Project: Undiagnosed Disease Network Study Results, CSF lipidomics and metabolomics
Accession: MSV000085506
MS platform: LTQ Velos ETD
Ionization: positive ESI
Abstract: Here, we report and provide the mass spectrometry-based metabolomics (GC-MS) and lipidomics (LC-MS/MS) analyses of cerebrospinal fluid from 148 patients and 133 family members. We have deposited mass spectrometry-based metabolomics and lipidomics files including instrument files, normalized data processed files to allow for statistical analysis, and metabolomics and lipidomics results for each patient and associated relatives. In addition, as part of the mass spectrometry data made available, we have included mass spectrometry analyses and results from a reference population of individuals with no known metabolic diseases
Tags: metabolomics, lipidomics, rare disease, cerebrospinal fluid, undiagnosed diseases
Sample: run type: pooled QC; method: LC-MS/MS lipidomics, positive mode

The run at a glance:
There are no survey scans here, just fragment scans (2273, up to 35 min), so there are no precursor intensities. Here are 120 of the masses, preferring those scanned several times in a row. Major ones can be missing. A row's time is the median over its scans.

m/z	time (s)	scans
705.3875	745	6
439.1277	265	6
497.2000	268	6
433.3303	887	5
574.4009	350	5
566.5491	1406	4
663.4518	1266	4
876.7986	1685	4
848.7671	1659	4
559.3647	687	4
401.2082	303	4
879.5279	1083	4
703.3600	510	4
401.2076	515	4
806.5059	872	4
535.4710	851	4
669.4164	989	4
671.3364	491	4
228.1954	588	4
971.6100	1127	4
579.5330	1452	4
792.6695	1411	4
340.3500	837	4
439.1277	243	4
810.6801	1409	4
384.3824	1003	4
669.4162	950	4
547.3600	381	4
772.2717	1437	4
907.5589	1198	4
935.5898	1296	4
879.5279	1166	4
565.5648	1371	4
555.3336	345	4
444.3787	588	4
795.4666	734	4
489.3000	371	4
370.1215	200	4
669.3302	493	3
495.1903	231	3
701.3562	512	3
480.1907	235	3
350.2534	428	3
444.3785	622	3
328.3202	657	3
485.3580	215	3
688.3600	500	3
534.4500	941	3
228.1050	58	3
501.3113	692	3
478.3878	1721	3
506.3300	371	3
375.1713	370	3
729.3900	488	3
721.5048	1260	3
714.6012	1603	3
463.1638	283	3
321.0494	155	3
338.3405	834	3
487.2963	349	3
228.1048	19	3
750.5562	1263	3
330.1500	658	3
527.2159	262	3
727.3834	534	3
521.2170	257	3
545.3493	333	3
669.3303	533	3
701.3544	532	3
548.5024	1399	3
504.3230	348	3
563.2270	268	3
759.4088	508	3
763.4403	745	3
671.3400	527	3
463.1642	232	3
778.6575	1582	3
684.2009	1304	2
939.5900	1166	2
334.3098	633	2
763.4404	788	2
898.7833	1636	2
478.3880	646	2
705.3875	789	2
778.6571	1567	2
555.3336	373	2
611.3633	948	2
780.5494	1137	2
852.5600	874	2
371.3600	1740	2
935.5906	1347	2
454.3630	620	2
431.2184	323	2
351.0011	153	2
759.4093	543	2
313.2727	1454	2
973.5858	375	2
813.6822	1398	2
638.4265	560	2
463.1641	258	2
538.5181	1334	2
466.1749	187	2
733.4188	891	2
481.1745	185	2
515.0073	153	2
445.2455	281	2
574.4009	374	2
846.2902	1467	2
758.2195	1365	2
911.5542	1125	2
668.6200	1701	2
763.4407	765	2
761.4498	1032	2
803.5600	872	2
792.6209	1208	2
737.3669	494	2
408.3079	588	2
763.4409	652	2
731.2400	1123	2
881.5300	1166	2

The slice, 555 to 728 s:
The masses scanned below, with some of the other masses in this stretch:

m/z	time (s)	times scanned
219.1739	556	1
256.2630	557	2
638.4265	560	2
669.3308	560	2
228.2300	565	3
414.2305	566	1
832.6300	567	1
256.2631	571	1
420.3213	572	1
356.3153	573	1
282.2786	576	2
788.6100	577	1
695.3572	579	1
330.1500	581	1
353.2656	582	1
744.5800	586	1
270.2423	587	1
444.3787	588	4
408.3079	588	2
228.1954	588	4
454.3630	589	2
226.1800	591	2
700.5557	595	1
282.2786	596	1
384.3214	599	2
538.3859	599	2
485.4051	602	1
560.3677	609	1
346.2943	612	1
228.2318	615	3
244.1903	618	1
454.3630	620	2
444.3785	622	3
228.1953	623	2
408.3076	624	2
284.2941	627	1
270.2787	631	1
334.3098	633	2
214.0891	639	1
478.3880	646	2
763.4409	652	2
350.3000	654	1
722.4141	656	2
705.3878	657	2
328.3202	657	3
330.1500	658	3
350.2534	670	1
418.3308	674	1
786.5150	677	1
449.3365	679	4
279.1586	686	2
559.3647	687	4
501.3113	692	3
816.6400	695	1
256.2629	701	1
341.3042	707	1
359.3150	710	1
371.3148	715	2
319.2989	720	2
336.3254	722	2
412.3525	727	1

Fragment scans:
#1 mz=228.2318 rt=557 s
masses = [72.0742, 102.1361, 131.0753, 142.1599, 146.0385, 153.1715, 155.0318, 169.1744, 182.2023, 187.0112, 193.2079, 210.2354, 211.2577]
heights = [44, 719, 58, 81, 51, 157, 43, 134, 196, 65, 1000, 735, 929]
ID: Ion formula probably C14H30NO+. This scan alone may not settle the call. Much of the strong signal is not assigned to this ion.

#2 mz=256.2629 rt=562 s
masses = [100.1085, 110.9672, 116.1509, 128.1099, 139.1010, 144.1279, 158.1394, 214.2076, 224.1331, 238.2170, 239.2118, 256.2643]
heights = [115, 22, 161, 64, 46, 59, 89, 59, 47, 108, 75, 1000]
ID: Ion formula probably C16H34NO+. This scan alone may not settle the call.

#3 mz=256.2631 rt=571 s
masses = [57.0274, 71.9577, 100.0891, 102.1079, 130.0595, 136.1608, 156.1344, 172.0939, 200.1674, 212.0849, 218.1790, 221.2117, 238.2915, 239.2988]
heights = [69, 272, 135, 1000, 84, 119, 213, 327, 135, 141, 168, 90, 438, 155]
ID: Ion formula probably C16H34NO+. This scan alone may not settle the call. Much of the strong signal is not assigned to this ion.

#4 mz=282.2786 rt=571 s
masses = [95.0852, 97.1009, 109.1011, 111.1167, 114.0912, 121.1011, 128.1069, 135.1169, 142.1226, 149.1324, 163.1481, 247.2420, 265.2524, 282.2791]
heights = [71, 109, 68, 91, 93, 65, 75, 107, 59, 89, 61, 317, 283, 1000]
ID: Neutral losses: NH3 to 265.2524, H2O + NH3 to 247.2420. Tentatively the lipid FA 18:1 amide (C18H35NO, [M+H]+). Confidence 0.61.

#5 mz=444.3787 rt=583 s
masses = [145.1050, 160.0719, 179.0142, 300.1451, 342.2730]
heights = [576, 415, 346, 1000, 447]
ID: Ion formula probably C24H50N3O4+. This scan alone may not settle the call.

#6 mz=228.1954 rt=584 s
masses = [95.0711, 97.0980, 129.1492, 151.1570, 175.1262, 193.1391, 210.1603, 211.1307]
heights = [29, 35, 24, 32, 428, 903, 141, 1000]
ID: Ion formula probably C13H26NO2+. This scan alone may not settle the call. Much of the strong signal is not assigned to this ion.

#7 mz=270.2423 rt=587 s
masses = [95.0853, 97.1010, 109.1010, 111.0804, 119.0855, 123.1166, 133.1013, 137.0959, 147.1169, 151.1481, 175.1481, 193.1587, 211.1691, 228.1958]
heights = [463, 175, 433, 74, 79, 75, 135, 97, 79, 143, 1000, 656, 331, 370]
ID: Ion formula C16H32NO2+; adduct and structure open. Confidence 0.99.

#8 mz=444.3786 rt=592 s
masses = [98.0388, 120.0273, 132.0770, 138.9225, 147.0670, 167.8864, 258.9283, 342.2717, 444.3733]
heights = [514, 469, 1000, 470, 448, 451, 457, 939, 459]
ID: Ion formula probably C24H50N3O4+. This scan alone may not settle the call.

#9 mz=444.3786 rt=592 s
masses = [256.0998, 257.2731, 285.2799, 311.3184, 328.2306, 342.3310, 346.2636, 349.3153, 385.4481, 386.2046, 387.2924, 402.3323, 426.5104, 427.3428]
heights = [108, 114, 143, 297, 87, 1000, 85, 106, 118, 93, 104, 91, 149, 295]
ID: Ion formula probably C24H50N3O4+. This scan alone may not settle the call.

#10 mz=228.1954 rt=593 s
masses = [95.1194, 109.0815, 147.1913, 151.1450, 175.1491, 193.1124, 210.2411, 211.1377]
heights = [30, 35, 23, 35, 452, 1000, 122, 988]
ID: Ion formula probably C13H26NO2+. This scan alone may not settle the call. Much of the strong signal is not assigned to this ion.

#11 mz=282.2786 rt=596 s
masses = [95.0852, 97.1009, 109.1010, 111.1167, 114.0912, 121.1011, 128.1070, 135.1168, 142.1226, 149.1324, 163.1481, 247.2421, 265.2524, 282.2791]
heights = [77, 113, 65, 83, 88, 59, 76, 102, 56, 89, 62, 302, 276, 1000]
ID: Neutral losses: NH3 to 265.2524, H2O + NH3 to 247.2421. Tentatively the lipid FA 18:1 amide (C18H35NO, [M+H]+). Confidence 0.53.

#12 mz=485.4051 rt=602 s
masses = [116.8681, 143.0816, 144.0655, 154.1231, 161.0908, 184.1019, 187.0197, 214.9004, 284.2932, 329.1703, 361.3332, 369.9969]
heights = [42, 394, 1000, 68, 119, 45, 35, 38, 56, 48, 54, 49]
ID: Fragments with one fitting formula: 144.0655 C6H10NO3+, 143.0816 C6H11N2O2+. No formula scored well. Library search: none.

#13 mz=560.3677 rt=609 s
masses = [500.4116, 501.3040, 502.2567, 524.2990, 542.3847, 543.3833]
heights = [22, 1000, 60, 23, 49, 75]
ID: Ion formula C27H56NNaO7P+; adduct and structure open. This ion alone may not settle the call. Much of the strong signal is not assigned to this ion.

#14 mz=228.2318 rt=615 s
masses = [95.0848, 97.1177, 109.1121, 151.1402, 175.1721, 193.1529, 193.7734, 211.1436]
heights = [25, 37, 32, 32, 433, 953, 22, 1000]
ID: Ion formula probably C14H30NO+. This scan alone may not settle the call. Much of the strong signal is not assigned to this ion.

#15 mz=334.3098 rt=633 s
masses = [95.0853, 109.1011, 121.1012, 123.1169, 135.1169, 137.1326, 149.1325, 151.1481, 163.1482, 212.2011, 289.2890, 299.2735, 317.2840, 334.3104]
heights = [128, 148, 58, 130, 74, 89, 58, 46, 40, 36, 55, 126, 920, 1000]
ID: Ion formula C22H40NO+; adduct and structure open. Confidence 1.00.

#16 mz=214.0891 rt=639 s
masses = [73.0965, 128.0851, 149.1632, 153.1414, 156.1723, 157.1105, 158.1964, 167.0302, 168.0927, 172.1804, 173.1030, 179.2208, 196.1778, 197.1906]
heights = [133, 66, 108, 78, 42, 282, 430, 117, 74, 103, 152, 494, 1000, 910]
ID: No formula scored well. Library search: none.

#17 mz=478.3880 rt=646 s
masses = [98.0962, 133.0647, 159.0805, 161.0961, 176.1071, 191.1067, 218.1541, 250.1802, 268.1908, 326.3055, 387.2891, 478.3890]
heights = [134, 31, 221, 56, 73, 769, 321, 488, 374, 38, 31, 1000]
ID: Ion formula C29H52NO4+; adduct and structure open. Confidence 1.00.

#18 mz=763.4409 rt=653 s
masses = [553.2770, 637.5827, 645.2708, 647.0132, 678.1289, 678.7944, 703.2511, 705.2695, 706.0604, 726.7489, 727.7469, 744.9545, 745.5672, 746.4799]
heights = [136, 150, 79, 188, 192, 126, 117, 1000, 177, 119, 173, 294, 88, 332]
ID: Ion formula probably C44H60N4NaO6+. This ion alone may not settle the call.

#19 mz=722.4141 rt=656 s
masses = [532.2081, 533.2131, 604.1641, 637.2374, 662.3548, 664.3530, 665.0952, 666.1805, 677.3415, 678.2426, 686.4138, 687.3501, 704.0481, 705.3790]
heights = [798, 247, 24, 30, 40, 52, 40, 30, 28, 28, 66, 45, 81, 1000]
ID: Ion formula probably C42H57N3NaO6+. This scan alone may not settle the call.

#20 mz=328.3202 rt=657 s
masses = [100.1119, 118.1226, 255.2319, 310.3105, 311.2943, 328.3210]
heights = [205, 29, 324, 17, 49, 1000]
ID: Likely formula C20H41NO2 ([M+H]+, ion C20H42NO2+). Confidence 0.99. Class: Fatty Acyls.
Chance of each structure for C20H41NO2 [M+H]+: 2-(diethylamino)ethyl tetradecanoate, CCCCCCCCCCCCCC(=O)OCCN(CC)CC, p=0.48 | other, p=0.52

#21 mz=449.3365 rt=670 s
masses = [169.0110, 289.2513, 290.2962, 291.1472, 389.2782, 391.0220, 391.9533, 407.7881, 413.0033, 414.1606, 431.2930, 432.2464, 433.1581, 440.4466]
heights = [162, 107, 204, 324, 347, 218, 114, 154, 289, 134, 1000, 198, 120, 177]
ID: Ion formula probably C26H45N2O4+. This scan alone may not settle the call. Much of the strong signal is not assigned to this ion.

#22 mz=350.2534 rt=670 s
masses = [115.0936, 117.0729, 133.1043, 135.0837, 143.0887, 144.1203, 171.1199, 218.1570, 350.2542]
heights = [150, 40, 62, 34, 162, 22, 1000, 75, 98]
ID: Candidate ion formulas, none certain: C18H40NOS2+ 0.20. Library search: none.

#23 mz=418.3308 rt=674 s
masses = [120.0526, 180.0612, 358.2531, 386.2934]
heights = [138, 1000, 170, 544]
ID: Ion formula probably C26H44NO3+. This scan alone may not settle the call. Much of the strong signal is not assigned to this ion.

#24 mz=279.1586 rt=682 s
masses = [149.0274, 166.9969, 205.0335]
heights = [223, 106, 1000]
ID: Ion formula C16H23O4+; adduct and structure open. This scan alone may not settle the call. Much of the strong signal is not assigned to this ion.

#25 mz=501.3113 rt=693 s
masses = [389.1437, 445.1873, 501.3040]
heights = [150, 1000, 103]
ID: Ion formula probably C30H46O4P+. This scan alone may not settle the call. Much of the strong signal is not assigned to this ion.

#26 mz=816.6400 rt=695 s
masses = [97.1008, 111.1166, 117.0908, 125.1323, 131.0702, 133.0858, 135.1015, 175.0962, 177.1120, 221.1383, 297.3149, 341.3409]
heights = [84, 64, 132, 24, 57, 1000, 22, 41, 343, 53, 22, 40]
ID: Likely formula C42H86O13 ([M+NH4]+, ion C42H90NO13+). Confidence 0.93. Class: Organooxygen compounds.
Chance of each structure for C42H86O13 [M+NH4]+: CCCCCCCCCCCCCCCCCCOCCOCCOCCOCCOCCOCCOCCOCCOCCOCCOCCOCCO, p=0.49 | other, p=0.51

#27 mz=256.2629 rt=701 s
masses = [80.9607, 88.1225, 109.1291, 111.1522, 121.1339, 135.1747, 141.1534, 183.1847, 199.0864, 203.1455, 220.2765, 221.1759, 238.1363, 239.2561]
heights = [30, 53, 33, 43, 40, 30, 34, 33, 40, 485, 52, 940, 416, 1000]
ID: Ion formula probably C16H34NO+. Much of the strong signal is not assigned to this ion.

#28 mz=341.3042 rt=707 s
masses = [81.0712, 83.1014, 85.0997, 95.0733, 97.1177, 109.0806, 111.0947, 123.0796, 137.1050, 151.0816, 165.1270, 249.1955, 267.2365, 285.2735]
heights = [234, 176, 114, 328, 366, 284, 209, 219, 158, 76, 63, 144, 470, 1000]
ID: Ion formula C21H41O3+; adduct and structure open. This scan alone may not settle the call. Much of the strong signal is not assigned to this ion.

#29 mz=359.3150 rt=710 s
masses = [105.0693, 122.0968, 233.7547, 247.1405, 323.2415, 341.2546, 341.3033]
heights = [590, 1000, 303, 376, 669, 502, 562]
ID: Ion formula probably C21H43O4+.

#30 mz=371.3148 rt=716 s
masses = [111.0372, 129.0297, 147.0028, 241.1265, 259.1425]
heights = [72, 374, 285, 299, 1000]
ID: Ion formula C22H43O4+; adduct and structure open. This scan alone may not settle the call. Much of the strong signal is not assigned to this ion.

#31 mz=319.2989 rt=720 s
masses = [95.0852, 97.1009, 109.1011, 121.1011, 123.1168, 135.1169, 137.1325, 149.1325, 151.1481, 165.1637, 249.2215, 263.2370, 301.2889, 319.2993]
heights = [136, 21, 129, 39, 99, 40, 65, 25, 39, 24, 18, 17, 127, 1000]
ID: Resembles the [M+H-H2O]+ spectrum of FA 18:2 (m/z 263.2369); the precursor differs by +C4H8. That gives C22H39O+. Probably C4H8 more (longer chain); the site is not known. The scaffold is a hypothesis.

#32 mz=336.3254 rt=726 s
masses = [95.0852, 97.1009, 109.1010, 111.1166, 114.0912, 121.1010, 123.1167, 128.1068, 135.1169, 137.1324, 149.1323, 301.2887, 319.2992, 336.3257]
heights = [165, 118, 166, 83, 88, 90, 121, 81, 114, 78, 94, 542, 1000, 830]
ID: Ion formula C22H42NO+; adduct and structure open. Confidence 0.98.

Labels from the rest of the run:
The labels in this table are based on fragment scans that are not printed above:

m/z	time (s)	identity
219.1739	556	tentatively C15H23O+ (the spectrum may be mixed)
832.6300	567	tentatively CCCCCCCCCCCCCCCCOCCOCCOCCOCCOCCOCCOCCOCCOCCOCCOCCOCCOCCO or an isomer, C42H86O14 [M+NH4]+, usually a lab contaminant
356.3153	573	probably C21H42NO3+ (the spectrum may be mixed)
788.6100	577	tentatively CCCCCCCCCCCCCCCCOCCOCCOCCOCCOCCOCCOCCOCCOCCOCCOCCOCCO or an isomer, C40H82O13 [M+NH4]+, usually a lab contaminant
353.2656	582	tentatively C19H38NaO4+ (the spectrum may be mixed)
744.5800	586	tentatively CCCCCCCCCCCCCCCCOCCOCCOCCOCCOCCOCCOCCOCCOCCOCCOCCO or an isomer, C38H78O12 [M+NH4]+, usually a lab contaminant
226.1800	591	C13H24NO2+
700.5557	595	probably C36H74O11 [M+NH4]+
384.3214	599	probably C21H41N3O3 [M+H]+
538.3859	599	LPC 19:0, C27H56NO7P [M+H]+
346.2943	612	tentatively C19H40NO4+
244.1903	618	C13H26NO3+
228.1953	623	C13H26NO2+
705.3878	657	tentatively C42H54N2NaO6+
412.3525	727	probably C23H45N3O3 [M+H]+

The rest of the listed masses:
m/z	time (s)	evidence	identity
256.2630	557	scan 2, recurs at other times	tentatively C16H34NO+ (perhaps background, or a peak's tail)
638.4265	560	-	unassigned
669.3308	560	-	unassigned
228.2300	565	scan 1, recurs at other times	tentatively C14H30NO+ (the spectrum may be mixed) (perhaps background, or a peak's tail)
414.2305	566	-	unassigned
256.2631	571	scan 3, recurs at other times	tentatively C16H34NO+ (the spectrum may be mixed) (perhaps background, or a peak's tail)
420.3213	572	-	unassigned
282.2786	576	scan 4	tentatively FA 18:1 amide, C18H35NO [M+H]+, usually a lab contaminant
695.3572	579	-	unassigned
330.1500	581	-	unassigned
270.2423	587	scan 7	C16H32NO2+
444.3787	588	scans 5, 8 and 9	tentatively C24H50N3O4+
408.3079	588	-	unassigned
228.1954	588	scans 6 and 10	tentatively C13H26NO2+ (the spectrum may be mixed)
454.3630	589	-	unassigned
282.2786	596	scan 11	tentatively FA 18:1 amide, C18H35NO [M+H]+, usually a lab contaminant
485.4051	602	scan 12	unassigned
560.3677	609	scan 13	probably C27H56NNaO7P+ (the spectrum may be mixed)
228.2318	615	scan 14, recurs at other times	tentatively C14H30NO+ (the spectrum may be mixed) (perhaps background, or a peak's tail)
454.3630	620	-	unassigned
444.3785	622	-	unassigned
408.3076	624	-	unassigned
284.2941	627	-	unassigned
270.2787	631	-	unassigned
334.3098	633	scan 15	C22H40NO+
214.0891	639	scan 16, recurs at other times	unassigned (perhaps background, or a peak's tail)
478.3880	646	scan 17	C29H52NO4+
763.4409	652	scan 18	tentatively C44H60N4NaO6+
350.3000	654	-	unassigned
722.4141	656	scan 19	tentatively C42H57N3NaO6+
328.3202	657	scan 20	probably C20H41NO2 [M+H]+
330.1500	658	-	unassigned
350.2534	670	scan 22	unassigned
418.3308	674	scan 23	tentatively C26H44NO3+ (the spectrum may be mixed)
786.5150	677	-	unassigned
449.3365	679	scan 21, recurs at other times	tentatively C26H45N2O4+ (the spectrum may be mixed) (perhaps background, or a peak's tail)
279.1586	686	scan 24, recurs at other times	probably C16H23O4+ (the spectrum may be mixed) (perhaps background, or a peak's tail)
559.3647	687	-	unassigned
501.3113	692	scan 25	tentatively C30H46O4P+ (the spectrum may be mixed)
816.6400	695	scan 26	probably C42H86O13 [M+NH4]+
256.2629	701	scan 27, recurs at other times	tentatively C16H34NO+ (the spectrum may be mixed) (perhaps background, or a peak's tail)
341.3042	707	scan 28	probably C21H41O3+ (the spectrum may be mixed)
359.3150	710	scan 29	tentatively C21H43O4+
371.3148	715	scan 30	probably C22H43O4+ (the spectrum may be mixed)
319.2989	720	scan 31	C22H39O+
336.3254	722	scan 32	C22H42NO+